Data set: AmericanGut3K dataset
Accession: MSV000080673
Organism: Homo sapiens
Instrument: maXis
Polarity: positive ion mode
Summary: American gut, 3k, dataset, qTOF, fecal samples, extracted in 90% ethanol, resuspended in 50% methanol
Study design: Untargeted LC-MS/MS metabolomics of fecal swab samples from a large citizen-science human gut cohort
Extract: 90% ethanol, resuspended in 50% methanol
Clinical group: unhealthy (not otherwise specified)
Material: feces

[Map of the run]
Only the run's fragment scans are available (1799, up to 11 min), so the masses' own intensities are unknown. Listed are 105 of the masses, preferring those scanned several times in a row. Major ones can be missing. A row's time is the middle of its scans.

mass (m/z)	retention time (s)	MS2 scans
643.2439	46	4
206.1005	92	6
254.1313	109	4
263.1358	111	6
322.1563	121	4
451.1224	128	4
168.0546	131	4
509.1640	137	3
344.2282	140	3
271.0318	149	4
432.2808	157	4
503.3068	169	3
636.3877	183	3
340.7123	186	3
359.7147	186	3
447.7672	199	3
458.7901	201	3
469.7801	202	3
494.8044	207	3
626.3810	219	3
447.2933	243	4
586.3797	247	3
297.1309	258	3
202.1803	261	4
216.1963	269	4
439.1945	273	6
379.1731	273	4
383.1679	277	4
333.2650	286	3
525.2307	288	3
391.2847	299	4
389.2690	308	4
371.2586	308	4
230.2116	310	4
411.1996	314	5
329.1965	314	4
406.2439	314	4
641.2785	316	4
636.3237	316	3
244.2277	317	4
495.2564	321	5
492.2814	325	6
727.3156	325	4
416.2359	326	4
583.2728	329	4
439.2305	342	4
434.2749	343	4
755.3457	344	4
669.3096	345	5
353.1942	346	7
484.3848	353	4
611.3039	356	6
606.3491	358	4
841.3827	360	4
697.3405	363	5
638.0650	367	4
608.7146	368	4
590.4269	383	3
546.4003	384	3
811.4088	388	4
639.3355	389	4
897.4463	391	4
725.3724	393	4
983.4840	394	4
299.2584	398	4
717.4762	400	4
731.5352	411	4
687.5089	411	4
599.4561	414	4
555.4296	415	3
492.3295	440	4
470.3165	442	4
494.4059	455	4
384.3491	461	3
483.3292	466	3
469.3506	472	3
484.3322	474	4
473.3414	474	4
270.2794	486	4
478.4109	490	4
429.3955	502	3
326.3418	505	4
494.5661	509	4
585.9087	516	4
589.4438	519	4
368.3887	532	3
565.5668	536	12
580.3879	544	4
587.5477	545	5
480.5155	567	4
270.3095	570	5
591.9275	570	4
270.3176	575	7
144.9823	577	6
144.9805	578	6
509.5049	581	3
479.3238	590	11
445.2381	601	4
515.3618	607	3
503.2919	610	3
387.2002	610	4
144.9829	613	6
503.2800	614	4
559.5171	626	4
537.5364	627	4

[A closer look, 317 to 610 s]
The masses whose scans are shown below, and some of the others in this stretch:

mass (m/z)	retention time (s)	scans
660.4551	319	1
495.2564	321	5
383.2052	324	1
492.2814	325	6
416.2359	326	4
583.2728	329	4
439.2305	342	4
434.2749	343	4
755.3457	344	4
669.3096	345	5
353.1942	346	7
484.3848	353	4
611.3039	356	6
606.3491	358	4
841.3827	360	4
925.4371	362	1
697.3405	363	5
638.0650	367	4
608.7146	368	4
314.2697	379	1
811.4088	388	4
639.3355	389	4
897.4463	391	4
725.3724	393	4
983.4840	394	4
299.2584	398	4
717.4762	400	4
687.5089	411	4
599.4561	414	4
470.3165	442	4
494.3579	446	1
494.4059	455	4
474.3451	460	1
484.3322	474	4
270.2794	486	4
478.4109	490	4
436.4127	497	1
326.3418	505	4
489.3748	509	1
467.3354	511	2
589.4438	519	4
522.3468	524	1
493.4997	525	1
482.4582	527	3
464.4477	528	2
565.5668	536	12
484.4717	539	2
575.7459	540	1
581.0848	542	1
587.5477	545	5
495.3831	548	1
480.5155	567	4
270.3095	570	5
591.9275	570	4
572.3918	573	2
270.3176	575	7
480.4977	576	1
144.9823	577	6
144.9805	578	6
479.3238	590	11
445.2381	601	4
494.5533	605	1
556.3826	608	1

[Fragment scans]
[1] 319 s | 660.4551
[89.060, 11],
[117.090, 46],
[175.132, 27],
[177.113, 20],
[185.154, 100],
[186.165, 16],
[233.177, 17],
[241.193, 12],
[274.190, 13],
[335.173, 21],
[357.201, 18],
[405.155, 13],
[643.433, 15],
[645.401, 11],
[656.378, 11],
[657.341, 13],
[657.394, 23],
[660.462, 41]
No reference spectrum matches. Formula: undetermined. By mass alone: 89.060 C4H9O2+.

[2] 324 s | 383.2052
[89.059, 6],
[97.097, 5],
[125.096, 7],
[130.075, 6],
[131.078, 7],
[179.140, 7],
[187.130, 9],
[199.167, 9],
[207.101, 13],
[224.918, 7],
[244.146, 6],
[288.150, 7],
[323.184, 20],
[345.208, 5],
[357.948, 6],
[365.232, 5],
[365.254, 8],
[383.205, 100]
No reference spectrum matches. Formula: undetermined. Precursor loses C2H4O2 to 323.184. By mass alone: 125.096 C8H13O+, 89.059 C4H9O2+.

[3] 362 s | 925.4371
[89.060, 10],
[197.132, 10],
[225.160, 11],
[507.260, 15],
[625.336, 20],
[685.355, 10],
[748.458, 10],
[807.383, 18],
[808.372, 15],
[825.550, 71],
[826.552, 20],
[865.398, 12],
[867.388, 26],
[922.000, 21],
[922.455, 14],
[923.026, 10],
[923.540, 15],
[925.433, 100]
Tentative composition C44H70NaO19+. A better scan would help confirm this.

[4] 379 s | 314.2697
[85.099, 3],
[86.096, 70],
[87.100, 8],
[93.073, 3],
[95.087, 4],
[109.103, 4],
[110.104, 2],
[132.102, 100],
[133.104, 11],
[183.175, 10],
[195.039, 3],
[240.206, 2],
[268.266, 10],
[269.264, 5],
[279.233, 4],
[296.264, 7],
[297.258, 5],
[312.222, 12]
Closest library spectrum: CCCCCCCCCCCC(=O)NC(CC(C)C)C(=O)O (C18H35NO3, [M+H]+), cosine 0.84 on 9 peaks; too weak to name it. Candidate ion formulas, none certain: C18H36NO3+ 0.90. If right, neutral C18H35NO3, [M+H]+. Under C18H36NO3+: peaks explained: 183.175 C12H23O+, 132.102 C6H14NO2+, 86.096 C5H12N+.

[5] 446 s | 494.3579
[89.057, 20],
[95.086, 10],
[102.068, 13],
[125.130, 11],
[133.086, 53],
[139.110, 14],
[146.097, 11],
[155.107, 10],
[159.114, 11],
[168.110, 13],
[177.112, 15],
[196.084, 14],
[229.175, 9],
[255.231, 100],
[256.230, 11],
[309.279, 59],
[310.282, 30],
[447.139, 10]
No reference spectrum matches. Formula: undetermined. By mass alone: 155.107 C9H15O2+, 146.097 C10H12N+, 95.086 C7H11+.

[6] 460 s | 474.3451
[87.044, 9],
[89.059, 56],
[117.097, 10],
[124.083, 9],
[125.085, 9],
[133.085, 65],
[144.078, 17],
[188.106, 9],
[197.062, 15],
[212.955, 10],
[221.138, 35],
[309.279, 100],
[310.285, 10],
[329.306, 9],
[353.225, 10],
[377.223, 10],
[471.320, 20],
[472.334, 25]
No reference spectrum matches. Formula: undetermined. By mass alone: 89.059 C4H9O2+, 87.044 C4H7O2+.

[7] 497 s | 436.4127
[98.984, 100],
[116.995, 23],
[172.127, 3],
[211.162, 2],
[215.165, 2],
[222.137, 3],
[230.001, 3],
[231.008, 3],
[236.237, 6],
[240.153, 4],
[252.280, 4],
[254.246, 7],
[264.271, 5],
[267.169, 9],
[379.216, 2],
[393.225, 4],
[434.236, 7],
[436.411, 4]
Tentative composition C28H54NO2+. A better scan would help confirm this. Much of the strong signal is not assigned to this ion.

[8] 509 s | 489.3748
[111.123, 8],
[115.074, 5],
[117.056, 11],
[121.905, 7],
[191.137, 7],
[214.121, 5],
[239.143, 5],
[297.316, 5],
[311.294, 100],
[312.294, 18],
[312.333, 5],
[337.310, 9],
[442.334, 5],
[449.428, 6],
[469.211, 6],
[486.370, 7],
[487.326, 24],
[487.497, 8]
Ion formula C27H53O7+; adduct and structure open. A better scan would help confirm this. Estimated probability 0.93.
Fragment ions: m/z 115.074 C6H11O2+; m/z 239.143 C17H19O+; m/z 297.316 C20H41O+; m/z 311.294 C20H39O2+; m/z 337.310 C22H41O2+

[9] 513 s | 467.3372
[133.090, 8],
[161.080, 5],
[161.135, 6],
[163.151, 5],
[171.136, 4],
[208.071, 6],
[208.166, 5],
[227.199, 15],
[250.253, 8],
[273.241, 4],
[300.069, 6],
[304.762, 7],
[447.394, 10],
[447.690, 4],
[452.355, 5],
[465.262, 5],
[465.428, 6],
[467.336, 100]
Tentative composition C27H47O6+. A better scan would help confirm this.

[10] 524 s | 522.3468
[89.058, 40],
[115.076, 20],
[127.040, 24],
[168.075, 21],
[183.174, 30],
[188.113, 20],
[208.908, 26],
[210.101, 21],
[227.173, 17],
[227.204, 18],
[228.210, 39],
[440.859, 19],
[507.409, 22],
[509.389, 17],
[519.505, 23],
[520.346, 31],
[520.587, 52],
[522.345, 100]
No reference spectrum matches. Formula: undetermined. By mass alone: 127.040 C6H7O3+.

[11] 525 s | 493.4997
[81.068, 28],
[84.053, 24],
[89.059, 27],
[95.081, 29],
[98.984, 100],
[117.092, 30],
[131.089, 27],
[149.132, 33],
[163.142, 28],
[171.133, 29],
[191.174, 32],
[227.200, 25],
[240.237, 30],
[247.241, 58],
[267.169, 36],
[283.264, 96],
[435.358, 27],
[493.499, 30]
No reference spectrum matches. Formula: undetermined. By mass alone: 149.132 C11H17+, 117.092 C6H13O2+, 89.059 C4H9O2+.

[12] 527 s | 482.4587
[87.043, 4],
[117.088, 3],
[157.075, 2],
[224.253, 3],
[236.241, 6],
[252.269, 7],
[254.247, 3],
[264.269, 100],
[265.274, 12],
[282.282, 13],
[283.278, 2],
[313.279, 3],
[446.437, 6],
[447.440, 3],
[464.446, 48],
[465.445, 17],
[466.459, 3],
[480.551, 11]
Tentatively the lipid Cer 30:1;O2 (C30H59NO3, [M+H]+). Estimated probability 0.61.
Fragment ions: m/z 252.269 C17H34N+; m/z 264.269 C18H34N+; m/z 446.437 C30H56NO+ (loss of 2 H2O); m/z 464.446 C30H58NO2+ (loss of H2O)

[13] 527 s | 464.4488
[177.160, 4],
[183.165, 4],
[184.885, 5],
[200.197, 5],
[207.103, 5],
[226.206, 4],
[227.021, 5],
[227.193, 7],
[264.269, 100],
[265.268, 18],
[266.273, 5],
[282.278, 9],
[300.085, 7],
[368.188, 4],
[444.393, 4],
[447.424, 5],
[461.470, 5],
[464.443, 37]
Comes out with scan 12, and together they fit one molecule, C30H59NO3, as [M+H]+ there and [M+H-H2O]+ here. The ion is then C30H58NO2+.
Fragment ions: m/z 264.269 C18H34N+; m/z 282.278 C18H36NO+; m/z 464.443 C30H58NO2+ (precursor)

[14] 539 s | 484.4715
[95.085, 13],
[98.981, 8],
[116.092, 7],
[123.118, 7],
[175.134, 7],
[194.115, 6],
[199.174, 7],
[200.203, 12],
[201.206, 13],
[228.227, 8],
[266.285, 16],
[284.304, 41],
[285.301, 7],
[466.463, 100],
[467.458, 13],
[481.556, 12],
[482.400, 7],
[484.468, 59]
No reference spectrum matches. Formula: undetermined. Precursor loses H2O to 466.463. By mass alone: 95.085 C7H11+.

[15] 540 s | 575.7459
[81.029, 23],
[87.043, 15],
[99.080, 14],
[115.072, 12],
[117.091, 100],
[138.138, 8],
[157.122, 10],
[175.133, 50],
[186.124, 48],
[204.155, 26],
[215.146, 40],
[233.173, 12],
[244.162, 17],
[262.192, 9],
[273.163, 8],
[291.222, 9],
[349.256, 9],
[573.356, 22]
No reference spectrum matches. Formula: undetermined. By mass alone: 117.091 C6H13O2+, 87.043 C4H7O2+.

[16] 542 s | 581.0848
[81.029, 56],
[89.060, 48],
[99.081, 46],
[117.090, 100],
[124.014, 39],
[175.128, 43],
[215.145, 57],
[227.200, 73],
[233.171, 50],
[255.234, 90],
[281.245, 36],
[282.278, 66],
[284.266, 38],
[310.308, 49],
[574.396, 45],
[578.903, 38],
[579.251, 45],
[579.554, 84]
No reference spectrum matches. Formula: undetermined. By mass alone: 99.081 C6H11O+, 89.060 C4H9O2+.

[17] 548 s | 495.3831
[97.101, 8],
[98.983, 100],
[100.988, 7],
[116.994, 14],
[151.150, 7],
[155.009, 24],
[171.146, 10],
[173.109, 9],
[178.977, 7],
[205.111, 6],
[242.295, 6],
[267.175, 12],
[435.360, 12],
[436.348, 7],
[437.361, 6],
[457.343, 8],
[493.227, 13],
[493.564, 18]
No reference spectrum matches. Candidate ion formulas, none certain: C26H56O6P+ 0.09. Precursor loses C2H4O2 to 435.360. By mass alone: 97.101 C7H13+.

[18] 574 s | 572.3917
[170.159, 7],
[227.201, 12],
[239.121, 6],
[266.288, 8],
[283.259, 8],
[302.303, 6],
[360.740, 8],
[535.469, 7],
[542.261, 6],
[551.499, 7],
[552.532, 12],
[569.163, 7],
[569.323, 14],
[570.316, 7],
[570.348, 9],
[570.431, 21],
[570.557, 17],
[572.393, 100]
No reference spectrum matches. Formula: undetermined.

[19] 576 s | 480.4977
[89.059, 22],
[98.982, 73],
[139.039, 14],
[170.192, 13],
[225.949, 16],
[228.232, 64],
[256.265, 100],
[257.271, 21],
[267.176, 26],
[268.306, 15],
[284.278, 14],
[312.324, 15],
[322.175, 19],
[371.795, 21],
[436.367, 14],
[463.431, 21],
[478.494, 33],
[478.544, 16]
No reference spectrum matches. Formula: undetermined. By mass alone: 89.059 C4H9O2+.

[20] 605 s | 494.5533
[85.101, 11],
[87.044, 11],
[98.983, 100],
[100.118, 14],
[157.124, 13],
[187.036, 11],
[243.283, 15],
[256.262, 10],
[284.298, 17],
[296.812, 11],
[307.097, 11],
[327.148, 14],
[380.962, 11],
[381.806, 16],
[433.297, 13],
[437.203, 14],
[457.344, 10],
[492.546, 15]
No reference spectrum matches. Formula: undetermined. By mass alone: 87.044 C4H7O2+, 85.101 C6H13+.

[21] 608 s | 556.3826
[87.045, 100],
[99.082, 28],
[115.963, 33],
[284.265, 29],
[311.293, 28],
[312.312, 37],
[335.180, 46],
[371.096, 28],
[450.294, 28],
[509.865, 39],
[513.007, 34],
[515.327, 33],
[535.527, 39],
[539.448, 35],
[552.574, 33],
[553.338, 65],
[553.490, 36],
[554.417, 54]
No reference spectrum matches. Formula: undetermined. By mass alone: 87.045 C4H7O2+.

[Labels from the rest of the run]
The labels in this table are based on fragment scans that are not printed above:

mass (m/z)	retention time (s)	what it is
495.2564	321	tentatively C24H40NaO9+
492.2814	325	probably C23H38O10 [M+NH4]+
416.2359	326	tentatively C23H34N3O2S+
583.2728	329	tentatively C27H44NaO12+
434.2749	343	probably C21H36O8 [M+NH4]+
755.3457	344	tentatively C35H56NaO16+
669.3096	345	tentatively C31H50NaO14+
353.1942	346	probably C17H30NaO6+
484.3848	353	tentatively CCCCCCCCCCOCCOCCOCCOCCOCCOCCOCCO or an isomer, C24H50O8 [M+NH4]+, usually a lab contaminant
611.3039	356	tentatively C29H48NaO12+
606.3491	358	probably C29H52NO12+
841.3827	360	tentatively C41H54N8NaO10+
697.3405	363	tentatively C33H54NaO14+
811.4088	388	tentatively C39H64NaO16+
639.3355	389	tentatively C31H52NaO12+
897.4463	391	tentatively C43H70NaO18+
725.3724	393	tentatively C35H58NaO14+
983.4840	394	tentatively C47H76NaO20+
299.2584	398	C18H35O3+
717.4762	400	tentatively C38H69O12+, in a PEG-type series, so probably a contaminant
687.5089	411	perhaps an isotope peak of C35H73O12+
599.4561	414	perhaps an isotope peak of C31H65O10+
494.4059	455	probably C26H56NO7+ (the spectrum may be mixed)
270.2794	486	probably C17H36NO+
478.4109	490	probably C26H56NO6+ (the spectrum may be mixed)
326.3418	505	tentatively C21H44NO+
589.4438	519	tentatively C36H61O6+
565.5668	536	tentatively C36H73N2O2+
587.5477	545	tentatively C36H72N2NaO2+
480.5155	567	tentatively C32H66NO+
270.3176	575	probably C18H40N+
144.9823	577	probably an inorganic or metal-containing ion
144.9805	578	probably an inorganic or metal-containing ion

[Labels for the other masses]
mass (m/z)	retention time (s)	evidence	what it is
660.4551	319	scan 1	unknown
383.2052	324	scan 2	unknown
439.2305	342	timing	probably [M+Na]+ of the molecule that gives 434.2749 (C21H36O8)
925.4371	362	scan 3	tentatively C44H70NaO19+
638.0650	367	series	likely a PEG-type polymer or detergent, in a series 44.026 Da apart in neutral mass
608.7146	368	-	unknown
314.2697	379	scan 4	unknown
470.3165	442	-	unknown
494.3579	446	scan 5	unknown
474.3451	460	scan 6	unknown
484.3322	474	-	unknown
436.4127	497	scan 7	tentatively C28H54NO2+ (the spectrum may be mixed)
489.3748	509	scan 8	probably C27H53O7+
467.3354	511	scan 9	tentatively C27H47O6+
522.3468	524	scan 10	unknown
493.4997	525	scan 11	unknown
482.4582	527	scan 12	tentatively Cer 30:1;O2, C30H59NO3 [M+H]+
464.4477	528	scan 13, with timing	probably [M+H-H2O]+ of the molecule that gives 482.4582 (tentatively Cer 30:1;O2)
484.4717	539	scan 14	unknown
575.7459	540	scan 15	unknown
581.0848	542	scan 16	unknown
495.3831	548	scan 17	unknown
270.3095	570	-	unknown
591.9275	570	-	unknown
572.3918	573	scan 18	unknown
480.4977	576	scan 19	unknown
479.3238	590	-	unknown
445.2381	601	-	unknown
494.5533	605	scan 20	unknown
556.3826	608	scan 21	unknown

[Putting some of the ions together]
- At 343 s, 2 masses probably come from one molecule, C21H36O8: 434.2749 [M+NH4]+ and 439.2305 [M+Na]+.
- At 527 s, 2 masses probably come from one molecule, tentatively Cer 30:1;O2 (C30H59NO3): 482.4582 [M+H]+ and 464.4477 [M+H-H2O]+.